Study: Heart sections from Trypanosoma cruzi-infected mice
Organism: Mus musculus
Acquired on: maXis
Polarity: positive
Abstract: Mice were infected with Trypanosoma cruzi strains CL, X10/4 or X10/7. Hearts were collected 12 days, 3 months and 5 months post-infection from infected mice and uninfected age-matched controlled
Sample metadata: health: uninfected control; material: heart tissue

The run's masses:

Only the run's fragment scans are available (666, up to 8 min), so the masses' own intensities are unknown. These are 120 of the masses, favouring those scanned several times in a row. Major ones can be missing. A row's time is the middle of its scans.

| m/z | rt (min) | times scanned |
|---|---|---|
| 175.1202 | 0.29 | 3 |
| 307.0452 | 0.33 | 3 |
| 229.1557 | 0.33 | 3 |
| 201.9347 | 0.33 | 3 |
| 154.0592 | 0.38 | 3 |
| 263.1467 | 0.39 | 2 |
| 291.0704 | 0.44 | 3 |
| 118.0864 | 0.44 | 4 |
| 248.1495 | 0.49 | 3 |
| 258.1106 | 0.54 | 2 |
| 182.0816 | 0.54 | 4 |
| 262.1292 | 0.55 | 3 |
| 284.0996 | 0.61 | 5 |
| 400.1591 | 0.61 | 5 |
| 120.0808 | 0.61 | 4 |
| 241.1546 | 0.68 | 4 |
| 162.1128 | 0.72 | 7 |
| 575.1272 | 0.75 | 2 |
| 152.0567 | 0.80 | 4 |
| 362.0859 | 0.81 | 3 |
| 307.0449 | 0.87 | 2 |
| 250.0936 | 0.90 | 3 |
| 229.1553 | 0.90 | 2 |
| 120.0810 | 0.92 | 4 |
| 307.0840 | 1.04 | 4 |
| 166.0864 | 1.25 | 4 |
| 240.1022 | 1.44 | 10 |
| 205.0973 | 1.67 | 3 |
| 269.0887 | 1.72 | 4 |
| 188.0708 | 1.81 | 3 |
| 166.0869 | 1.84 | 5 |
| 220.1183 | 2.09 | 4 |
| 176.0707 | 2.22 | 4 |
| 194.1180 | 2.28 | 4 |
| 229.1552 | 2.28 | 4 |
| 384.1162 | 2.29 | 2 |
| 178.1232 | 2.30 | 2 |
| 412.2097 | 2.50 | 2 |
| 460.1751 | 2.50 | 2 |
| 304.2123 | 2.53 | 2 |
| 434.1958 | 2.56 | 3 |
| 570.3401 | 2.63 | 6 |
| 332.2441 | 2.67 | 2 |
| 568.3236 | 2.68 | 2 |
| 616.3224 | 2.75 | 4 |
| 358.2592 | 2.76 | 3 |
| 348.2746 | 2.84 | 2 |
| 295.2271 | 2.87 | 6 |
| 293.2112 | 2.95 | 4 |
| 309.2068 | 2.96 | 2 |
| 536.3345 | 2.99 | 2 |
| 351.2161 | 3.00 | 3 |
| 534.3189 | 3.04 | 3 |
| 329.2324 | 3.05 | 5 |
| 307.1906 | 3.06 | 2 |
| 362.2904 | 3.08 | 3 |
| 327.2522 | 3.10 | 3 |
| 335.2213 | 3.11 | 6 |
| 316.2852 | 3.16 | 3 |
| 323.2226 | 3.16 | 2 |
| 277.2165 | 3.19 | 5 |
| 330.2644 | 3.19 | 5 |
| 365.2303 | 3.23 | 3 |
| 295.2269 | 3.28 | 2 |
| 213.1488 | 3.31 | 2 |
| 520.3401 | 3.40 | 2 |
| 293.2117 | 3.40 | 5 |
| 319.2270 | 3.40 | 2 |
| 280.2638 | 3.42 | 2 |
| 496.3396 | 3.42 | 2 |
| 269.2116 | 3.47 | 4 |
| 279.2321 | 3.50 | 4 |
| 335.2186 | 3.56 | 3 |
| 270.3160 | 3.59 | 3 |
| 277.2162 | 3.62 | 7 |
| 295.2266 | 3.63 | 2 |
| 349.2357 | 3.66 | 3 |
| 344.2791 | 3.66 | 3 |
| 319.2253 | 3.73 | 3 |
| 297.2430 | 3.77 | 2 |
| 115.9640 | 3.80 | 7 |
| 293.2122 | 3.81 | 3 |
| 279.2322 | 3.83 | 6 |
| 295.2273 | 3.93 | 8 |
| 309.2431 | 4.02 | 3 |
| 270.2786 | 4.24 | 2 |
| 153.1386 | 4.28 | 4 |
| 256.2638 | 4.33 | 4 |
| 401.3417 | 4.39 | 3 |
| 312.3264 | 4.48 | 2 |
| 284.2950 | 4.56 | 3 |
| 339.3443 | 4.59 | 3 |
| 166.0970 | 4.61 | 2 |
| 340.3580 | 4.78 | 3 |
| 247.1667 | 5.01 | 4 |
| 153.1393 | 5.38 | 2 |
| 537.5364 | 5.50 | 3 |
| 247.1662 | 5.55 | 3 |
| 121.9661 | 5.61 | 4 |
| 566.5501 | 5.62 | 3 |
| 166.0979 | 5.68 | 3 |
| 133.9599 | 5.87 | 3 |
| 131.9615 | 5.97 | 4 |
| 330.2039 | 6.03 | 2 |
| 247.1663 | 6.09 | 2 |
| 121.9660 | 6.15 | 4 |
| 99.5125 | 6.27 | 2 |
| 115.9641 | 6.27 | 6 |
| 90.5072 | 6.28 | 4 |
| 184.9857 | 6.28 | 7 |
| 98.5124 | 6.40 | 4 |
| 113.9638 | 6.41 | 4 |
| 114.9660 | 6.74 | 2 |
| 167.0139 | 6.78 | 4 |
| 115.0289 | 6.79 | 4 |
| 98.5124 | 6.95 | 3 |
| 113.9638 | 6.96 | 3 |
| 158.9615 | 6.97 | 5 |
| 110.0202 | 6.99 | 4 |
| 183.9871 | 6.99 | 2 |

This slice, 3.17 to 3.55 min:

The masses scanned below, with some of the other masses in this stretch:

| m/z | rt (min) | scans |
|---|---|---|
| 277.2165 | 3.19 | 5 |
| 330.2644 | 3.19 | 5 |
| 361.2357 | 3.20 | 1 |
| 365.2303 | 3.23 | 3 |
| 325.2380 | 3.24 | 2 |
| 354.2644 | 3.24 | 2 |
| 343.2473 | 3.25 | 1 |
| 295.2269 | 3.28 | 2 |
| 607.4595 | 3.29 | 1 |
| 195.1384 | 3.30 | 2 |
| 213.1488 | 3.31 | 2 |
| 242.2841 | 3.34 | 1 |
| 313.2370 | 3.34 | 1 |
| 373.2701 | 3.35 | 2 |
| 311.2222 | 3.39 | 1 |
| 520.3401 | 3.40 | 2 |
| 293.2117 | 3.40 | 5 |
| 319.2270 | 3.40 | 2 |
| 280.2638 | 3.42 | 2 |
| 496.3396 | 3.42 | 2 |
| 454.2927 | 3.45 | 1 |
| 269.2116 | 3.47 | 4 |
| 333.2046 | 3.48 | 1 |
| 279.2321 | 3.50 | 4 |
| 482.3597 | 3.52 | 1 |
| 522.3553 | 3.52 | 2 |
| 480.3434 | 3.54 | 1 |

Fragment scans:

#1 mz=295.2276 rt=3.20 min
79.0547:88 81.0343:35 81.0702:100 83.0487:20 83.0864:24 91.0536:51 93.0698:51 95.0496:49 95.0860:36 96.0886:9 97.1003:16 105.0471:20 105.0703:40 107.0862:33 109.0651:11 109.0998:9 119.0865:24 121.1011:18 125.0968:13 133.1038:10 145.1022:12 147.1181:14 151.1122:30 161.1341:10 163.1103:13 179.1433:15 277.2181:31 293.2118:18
Ion formula probably C18H31O3+. Estimated probability 0.80.
Assigned peaks:
  277.2181 = C18H29O2+
  179.1433 = C12H19O+
  163.1103 = C11H15O+
  161.1341 = C12H17+
  151.1122 = C10H15O+
  147.1181 = C11H15+
  145.1022 = C11H13+
  125.0968 = C8H13O+
  121.1011 = C9H13+
  119.0865 = C9H11+
  109.0998 = C8H13+
  109.0651 = C7H9O+
  107.0862 = C8H11+
  105.0703 = C8H9+
  97.1003 = C7H13+
  95.0860 = C7H11+
  95.0496 = C6H7O+
  93.0698 = C7H9+
  91.0536 = C7H7+
  83.0864 = C6H11+
  83.0487 = C5H7O+
  81.0702 = C6H9+
  81.0343 = C5H5O+
  79.0547 = C6H7+

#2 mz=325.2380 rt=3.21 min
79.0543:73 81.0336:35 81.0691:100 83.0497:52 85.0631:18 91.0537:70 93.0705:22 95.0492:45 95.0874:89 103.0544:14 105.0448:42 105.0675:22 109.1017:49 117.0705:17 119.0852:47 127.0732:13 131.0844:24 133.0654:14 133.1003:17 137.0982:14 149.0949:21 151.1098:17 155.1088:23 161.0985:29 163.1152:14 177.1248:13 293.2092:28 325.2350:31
Ion formula C19H33O4+; adduct and structure open. Estimated probability 1.00.
Assigned peaks:
  325.2350 = precursor
  293.2092 = C18H29O3+
  149.0949 = C10H13O+
  133.1003 = C10H13+
  133.0654 = C9H9O+
  131.0844 = C10H11+
  119.0852 = C9H11+
  117.0705 = C9H9+
  109.1017 = C8H13+
  103.0544 = C8H7+
  95.0874 = C7H11+
  95.0492 = C6H7O+
  93.0705 = C7H9+
  91.0537 = C7H7+
  85.0631 = C5H9O+
  83.0497 = C5H7O+
  81.0691 = C6H9+
  81.0336 = C5H5O+
  79.0543 = C6H7+

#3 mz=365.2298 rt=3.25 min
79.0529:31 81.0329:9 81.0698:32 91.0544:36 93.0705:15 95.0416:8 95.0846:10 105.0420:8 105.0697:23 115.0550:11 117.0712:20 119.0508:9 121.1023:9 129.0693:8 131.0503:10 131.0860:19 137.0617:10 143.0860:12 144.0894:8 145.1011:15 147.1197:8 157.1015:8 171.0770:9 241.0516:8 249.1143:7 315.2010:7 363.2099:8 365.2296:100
Ion formula C21H33O5+; adduct and structure open. This scan alone may not settle the call. Estimated probability 0.96.
Assigned peaks:
  365.2296 = precursor
  249.1143 = C14H17O4+
  157.1015 = C12H13+
  145.1011 = C11H13+
  143.0860 = C11H11+
  131.0860 = C10H11+
  131.0503 = C9H7O+
  129.0693 = C10H9+
  121.1023 = C9H13+
  119.0508 = C8H7O+
  117.0712 = C9H9+
  115.0550 = C9H7+
  105.0697 = C8H9+
  95.0846 = C7H11+
  93.0705 = C7H9+
  91.0544 = C7H7+
  81.0698 = C6H9+
  81.0329 = C5H5O+
  79.0529 = C6H7+

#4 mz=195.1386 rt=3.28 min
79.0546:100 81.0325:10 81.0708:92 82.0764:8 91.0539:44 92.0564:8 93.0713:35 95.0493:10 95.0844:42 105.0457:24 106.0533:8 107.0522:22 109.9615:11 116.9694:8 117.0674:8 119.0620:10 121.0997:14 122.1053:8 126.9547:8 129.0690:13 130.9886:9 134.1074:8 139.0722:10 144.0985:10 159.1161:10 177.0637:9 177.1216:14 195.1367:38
Ion formula C12H19O2+; adduct and structure open. Estimated probability 1.00.
Ranked candidates for C12H18O2 [M+H]+:
  (4-prop-1-en-2-ylcyclohexen-1-yl)methyl acetate, C=C(C)C1CC=C(COC(C)=O)CC1 0.07
  C=C1C(OC(C)=O)CC2(C(C)C)CC12 0.03
  7-methyl-1-oxacyclododeca-6,10-dien-2-one, CC1=CCCCC(=O)OCC=CCC1 0.03
  other 0.87
Assigned peaks:
  195.1367 = precursor
  159.1161 = C12H15+
  129.0690 = C10H9+
  121.0997 = C9H13+
  95.0844 = C7H11+
  95.0493 = C6H7O+
  93.0713 = C7H9+
  91.0539 = C7H7+
  81.0708 = C6H9+
  81.0325 = C5H5O+
  79.0546 = C6H7+

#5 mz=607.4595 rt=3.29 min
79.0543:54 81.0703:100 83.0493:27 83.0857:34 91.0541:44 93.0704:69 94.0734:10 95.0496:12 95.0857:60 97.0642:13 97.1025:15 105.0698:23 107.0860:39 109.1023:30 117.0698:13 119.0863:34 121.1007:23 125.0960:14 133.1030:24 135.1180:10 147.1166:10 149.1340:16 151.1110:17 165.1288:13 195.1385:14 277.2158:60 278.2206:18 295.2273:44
Low-mass fragments fit 149.1340 C11H17+, 135.1180 C10H15+, 109.1023 C8H13+, 97.1025 C7H13+, 83.0857 C6H11+. Ranked ion formulas (unconfirmed): C36H63O7+ 0.36. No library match. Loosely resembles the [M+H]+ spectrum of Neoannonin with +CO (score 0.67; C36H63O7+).

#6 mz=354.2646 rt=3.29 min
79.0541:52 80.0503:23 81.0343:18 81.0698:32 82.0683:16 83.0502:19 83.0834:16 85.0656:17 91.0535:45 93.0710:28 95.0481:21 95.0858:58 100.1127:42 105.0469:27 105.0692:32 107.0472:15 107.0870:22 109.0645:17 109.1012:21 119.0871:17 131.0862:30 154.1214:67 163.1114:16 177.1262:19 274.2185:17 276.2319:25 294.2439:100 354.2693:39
Ion formula C20H36NO4+; adduct and structure open. Estimated probability 1.00.
Assigned peaks:
  294.2439 = C18H32NO2+
  276.2319 = C18H30NO+
  274.2185 = C18H28NO+
  177.1262 = C12H17O+
  163.1114 = C11H15O+
  154.1214 = C9H16NO+
  131.0862 = C10H11+
  119.0871 = C9H11+
  109.1012 = C8H13+
  109.0645 = C7H9O+
  107.0870 = C8H11+
  105.0692 = C8H9+
  100.1127 = C6H14N+
  95.0858 = C7H11+
  95.0481 = C6H7O+
  93.0710 = C7H9+
  91.0535 = C7H7+
  85.0656 = C5H9O+
  83.0502 = C5H7O+
  81.0698 = C6H9+
  81.0343 = C5H5O+
  80.0503 = C5H6N+
  79.0541 = C6H7+

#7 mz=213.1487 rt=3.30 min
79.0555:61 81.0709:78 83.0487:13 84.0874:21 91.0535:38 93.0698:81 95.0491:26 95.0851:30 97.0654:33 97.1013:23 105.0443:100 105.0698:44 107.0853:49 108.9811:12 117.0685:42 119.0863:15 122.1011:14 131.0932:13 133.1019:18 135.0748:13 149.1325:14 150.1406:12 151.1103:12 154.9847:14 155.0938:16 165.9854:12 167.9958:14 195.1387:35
Ion formula C12H21O3+; adduct and structure open. Estimated probability 1.00.
Assigned peaks:
  195.1387 = C12H19O2+
  151.1103 = C10H15O+
  149.1325 = C11H17+
  133.1019 = C10H13+
  119.0863 = C9H11+
  117.0685 = C9H9+
  107.0853 = C8H11+
  105.0698 = C8H9+
  97.1013 = C7H13+
  97.0654 = C6H9O+
  95.0851 = C7H11+
  95.0491 = C6H7O+
  93.0698 = C7H9+
  91.0535 = C7H7+
  83.0487 = C5H7O+
  81.0709 = C6H9+
  79.0555 = C6H7+

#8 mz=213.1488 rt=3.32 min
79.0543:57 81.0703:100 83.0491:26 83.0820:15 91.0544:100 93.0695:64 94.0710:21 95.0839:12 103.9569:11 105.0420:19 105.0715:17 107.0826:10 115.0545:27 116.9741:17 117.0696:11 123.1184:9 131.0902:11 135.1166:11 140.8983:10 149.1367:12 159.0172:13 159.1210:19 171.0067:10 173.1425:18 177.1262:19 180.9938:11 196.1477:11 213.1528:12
Ion formula C12H21O3+; adduct and structure open. Estimated probability 0.98.
Assigned peaks:
  177.1262 = C12H17O+
  135.1166 = C10H15+
  123.1184 = C9H15+
  117.0696 = C9H9+
  115.0545 = C9H7+
  105.0715 = C8H9+
  95.0839 = C7H11+
  93.0695 = C7H9+
  91.0544 = C7H7+
  83.0491 = C5H7O+
  81.0703 = C6H9+
  79.0543 = C6H7+

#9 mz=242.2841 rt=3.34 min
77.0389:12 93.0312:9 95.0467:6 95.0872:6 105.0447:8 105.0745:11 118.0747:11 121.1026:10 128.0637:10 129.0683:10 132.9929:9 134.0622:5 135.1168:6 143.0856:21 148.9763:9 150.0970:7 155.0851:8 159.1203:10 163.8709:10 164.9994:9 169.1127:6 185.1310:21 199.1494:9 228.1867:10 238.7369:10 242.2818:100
Ion formula probably C16H36N+.

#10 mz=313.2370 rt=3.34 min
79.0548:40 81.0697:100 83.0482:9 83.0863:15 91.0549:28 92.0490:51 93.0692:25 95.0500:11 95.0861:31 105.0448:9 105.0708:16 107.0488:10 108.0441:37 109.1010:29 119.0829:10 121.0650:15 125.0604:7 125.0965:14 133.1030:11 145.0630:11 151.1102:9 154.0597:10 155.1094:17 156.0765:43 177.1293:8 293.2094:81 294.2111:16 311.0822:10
Ion C18H33O4+, likely [M+H]+ of C18H32O4; structure open. Estimated probability 0.72.
Assigned peaks:
  151.1102 = C10H15O+
  133.1030 = C10H13+
  125.0965 = C8H13O+
  125.0604 = C7H9O2+
  121.0650 = C8H9O+
  109.1010 = C8H13+
  107.0488 = C7H7O+
  105.0708 = C8H9+
  95.0861 = C7H11+
  95.0500 = C6H7O+
  93.0692 = C7H9+
  91.0549 = C7H7+
  83.0863 = C6H11+
  83.0482 = C5H7O+
  81.0697 = C6H9+
  79.0548 = C6H7+

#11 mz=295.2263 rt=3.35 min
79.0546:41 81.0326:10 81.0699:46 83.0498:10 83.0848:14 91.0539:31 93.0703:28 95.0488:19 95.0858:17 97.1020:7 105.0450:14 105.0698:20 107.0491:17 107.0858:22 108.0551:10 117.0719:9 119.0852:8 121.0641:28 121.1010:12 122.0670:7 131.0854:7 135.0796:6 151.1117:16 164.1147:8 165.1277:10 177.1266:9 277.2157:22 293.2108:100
Elutes with scan 10, and together they fit one molecule, C18H32O4, as [M+H]+ there and [M+H-H2O]+ here. The ion is then C18H31O3+.
Ranked candidates for C18H30O3 [M+H]+:
  8-(5-hexylfuran-2-yl)octanoic acid, CCCCCCc1ccc(CCCCCCCC(=O)O)o1 0.07
  colneleic acid, CCCCCC=CC=COC=CCCCCCCC(=O)O 0.03
  other 0.90
Assigned peaks:
  277.2157 = C18H29O2+
  177.1266 = C12H17O+
  165.1277 = C11H17O+
  151.1117 = C10H15O+
  135.0796 = C9H11O+
  131.0854 = C10H11+
  121.1010 = C9H13+
  121.0641 = C8H9O+
  119.0852 = C9H11+
  107.0858 = C8H11+
  107.0491 = C7H7O+
  105.0698 = C8H9+
  97.1020 = C7H13+
  95.0858 = C7H11+
  95.0488 = C6H7O+
  93.0703 = C7H9+
  91.0539 = C7H7+
  83.0848 = C6H11+
  83.0498 = C5H7O+
  81.0699 = C6H9+
  81.0326 = C5H5O+
  79.0546 = C6H7+

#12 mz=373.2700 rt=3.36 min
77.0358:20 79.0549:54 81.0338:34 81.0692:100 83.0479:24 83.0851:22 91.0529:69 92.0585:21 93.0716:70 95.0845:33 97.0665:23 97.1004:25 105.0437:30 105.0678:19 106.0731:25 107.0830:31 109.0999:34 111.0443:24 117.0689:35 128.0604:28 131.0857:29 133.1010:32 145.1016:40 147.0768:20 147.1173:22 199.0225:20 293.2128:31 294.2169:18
Low-mass fragments fit 97.1004 C7H13+, 97.0665 C6H9O+, 93.0716 C7H9+, 83.0851 C6H11+, 79.0549 C6H7+. Ranked ion formulas (unconfirmed): C19H37N2O5+ 0.45. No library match.

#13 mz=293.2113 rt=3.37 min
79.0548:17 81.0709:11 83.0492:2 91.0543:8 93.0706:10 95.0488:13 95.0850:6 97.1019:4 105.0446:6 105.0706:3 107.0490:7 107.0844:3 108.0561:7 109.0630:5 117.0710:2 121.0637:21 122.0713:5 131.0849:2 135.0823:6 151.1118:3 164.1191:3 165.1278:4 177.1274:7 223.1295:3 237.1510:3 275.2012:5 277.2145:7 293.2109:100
Ion formula C18H29O3+; adduct and structure open. Estimated probability 1.00.
Assigned peaks:
  293.2109 = precursor
  275.2012 = C18H27O2+
  237.1510 = C14H21O3+
  177.1274 = C12H17O+
  165.1278 = C11H17O+
  151.1118 = C10H15O+
  135.0823 = C9H11O+
  131.0849 = C10H11+
  121.0637 = C8H9O+
  117.0710 = C9H9+
  109.0630 = C7H9O+
  107.0844 = C8H11+
  107.0490 = C7H7O+
  105.0706 = C8H9+
  97.1019 = C7H13+
  95.0850 = C7H11+
  95.0488 = C6H7O+
  93.0706 = C7H9+
  91.0543 = C7H7+
  83.0492 = C5H7O+
  81.0709 = C6H9+
  79.0548 = C6H7+

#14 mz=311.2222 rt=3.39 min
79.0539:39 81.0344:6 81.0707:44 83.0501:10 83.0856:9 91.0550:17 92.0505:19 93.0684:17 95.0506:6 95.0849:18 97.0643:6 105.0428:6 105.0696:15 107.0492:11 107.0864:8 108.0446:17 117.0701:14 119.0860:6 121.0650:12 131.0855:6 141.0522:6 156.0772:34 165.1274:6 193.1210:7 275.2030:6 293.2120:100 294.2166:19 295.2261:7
Ion formula C18H31O4+; adduct and structure open. Estimated probability 0.97.
Assigned peaks:
  293.2120 = C18H29O3+
  275.2030 = C18H27O2+
  193.1210 = C12H17O2+
  165.1274 = C11H17O+
  131.0855 = C10H11+
  121.0650 = C8H9O+
  119.0860 = C9H11+
  117.0701 = C9H9+
  107.0864 = C8H11+
  107.0492 = C7H7O+
  105.0696 = C8H9+
  97.0643 = C6H9O+
  95.0849 = C7H11+
  95.0506 = C6H7O+
  93.0684 = C7H9+
  91.0550 = C7H7+
  83.0856 = C6H11+
  83.0501 = C5H7O+
  81.0707 = C6H9+
  81.0344 = C5H5O+
  79.0539 = C6H7+

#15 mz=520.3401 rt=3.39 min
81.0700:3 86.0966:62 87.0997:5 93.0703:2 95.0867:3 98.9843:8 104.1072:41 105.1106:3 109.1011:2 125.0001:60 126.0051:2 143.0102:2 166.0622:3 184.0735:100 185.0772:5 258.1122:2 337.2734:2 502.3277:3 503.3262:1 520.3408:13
lysophosphatidylcholine; LPC 18:2; C26H50NO7P; [M+H]+. Double-bond position and branching are not determined.
Assigned peaks:
  520.3408 = precursor
  184.0735 = C5H15NO4P+
  125.0001 = C2H6O4P+
  104.1072 = C5H14NO+
  98.9843 = H4O4P+
  86.0966 = C5H12N+

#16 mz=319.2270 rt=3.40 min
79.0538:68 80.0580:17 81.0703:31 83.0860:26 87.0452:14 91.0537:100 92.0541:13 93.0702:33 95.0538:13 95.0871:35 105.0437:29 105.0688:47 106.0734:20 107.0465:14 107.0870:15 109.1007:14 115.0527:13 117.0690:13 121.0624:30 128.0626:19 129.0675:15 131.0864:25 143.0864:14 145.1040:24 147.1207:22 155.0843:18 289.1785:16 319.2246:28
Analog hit: 15-keto Prostaglandin E1 | CCCCCC(=O)C=CC1C(O)CC(=O)C1CCCCCCC(=O)O | [M+H-H2O]+ | delta -15.9949 | -O. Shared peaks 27, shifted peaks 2. Ion formula C20H31O3+. Treat the relationship as a lead only.
Assigned peaks:
  319.2246 = precursor
  155.0843 = C12H11+
  143.0864 = C11H11+
  131.0864 = C10H11+
  117.0690 = C9H9+
  115.0527 = C9H7+
  107.0870 = C8H11+
  105.0688 = C8H9+
  95.0871 = C7H11+
  93.0702 = C7H9+
  91.0537 = C7H7+
  81.0703 = C6H9+
  79.0538 = C6H7+

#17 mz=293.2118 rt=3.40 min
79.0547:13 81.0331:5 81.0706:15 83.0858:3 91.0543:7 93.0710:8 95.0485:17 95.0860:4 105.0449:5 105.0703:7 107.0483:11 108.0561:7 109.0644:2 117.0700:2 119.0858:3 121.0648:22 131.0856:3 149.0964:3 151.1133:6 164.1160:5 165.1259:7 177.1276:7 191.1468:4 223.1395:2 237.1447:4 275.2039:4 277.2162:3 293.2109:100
Ion formula C18H29O3+; adduct and structure open. Estimated probability 1.00.
Assigned peaks:
  293.2109 = precursor
  275.2039 = C18H27O2+
  177.1276 = C12H17O+
  165.1259 = C11H17O+
  151.1133 = C10H15O+
  149.0964 = C10H13O+
  131.0856 = C10H11+
  121.0648 = C8H9O+
  119.0858 = C9H11+
  117.0700 = C9H9+
  109.0644 = C7H9O+
  107.0483 = C7H7O+
  105.0703 = C8H9+
  95.0860 = C7H11+
  95.0485 = C6H7O+
  93.0710 = C7H9+
  91.0543 = C7H7+
  83.0858 = C6H11+
  81.0706 = C6H9+
  81.0331 = C5H5O+
  79.0547 = C6H7+

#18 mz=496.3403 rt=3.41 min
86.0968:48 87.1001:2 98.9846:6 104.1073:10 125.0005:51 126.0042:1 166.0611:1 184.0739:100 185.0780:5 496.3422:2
Level 3: LPC 16:0 | C24H50NO7P | [M+H]+. The spectrum gives chain length, not branching or attachment site.
Assigned peaks:
  496.3422 = precursor
  125.0005 = C2H6O4P+
  104.1073 = C5H14NO+
  98.9846 = H4O4P+
  86.0968 = C5H12N+

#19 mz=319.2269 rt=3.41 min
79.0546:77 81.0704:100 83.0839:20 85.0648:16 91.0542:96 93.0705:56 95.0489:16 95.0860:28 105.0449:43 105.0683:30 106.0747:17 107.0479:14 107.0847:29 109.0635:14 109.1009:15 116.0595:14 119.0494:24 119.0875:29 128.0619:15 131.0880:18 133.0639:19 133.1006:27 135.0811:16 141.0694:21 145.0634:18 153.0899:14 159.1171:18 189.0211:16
Ion formula C20H31O3+; adduct and structure open. Estimated probability 1.00.
Assigned peaks:
  159.1171 = C12H15+
  153.0899 = C9H13O2+
  145.0634 = C10H9O+
  141.0694 = C11H9+
  135.0811 = C9H11O+
  133.1006 = C10H13+
  133.0639 = C9H9O+
  119.0875 = C9H11+
  119.0494 = C8H7O+
  109.1009 = C8H13+
  109.0635 = C7H9O+
  107.0847 = C8H11+
  105.0683 = C8H9+
  95.0860 = C7H11+
  95.0489 = C6H7O+
  93.0705 = C7H9+
  91.0542 = C7H7+
  85.0648 = C5H9O+
  83.0839 = C6H11+
  81.0704 = C6H9+
  79.0546 = C6H7+

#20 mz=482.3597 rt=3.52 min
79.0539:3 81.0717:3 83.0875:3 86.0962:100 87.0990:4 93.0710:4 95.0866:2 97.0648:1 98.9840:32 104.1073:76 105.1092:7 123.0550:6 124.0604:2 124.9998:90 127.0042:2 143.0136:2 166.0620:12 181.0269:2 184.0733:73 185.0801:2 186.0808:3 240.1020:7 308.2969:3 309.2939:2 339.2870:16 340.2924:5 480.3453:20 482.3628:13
[M+H]+ of C24H52NO6P. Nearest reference: LPC O-16:0; the fit is partial. Belongs to ether lysophosphatidylcholine.
Assigned peaks:
  482.3628 = precursor
  184.0733 = C5H15NO4P+
  166.0620 = C5H13NO3P+
  124.9998 = C2H6O4P+
  104.1073 = C5H14NO+
  98.9840 = H4O4P+
  86.0962 = C5H12N+

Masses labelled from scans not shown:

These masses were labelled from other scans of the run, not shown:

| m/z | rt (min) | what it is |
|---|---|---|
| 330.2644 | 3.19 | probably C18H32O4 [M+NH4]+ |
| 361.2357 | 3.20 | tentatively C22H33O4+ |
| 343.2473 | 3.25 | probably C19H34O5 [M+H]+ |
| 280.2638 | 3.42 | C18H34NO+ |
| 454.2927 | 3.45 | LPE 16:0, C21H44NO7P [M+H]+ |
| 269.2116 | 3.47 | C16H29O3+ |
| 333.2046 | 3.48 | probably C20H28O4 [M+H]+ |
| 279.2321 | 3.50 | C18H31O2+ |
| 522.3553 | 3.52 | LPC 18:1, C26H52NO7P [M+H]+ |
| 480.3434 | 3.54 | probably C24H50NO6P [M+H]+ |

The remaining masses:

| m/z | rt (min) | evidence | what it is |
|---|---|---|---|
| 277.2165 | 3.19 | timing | probably [M+H-2H2O]+ of the molecule that gives 330.2644 (C18H32O4) |
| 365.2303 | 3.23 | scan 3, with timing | probably C21H33O5+, though it may just be [M+Na]+ of the molecule that gives 343.2473 (C19H34O5) |
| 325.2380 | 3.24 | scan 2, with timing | probably [M+H-H2O]+ of the molecule that gives 343.2473 (C19H34O5) |
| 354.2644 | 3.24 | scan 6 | C20H36NO4+ |
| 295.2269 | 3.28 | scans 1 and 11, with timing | probably [M+H-H2O]+ of the molecule that gives 313.2370 (C18H32O4) |
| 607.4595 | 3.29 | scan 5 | not assigned |
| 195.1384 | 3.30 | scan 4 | C12H19O2+ |
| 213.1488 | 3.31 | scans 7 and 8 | C12H21O3+ |
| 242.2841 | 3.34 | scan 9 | tentatively C16H36N+ |
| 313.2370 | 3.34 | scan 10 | probably C18H32O4 [M+H]+ |
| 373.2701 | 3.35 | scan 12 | not assigned |
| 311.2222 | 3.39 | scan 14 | C18H31O4+ |
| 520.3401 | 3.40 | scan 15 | LPC 18:2, C26H50NO7P [M+H]+ |
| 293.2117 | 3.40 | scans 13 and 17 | C18H29O3+ |
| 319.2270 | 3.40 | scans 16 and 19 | C20H31O3+ |
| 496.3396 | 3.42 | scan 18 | LPC 16:0, C24H50NO7P [M+H]+ |
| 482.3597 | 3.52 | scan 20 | tentatively LPC O-16:0 or an isomer, C24H52NO6P [M+H]+ |

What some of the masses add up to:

- At 3.19 min, 2 masses probably come from one molecule, C18H32O4: 330.2644 [M+NH4]+ and 277.2165 [M+H-2H2O]+.
- At 3.25 min, 2 masses probably come from one molecule, C19H34O5: 343.2473 [M+H]+ and 325.2380 [M+H-H2O]+.
- At 3.34 min, 2 masses probably come from one molecule, C18H32O4: 313.2370 [M+H]+ and 295.2269 [M+H-H2O]+.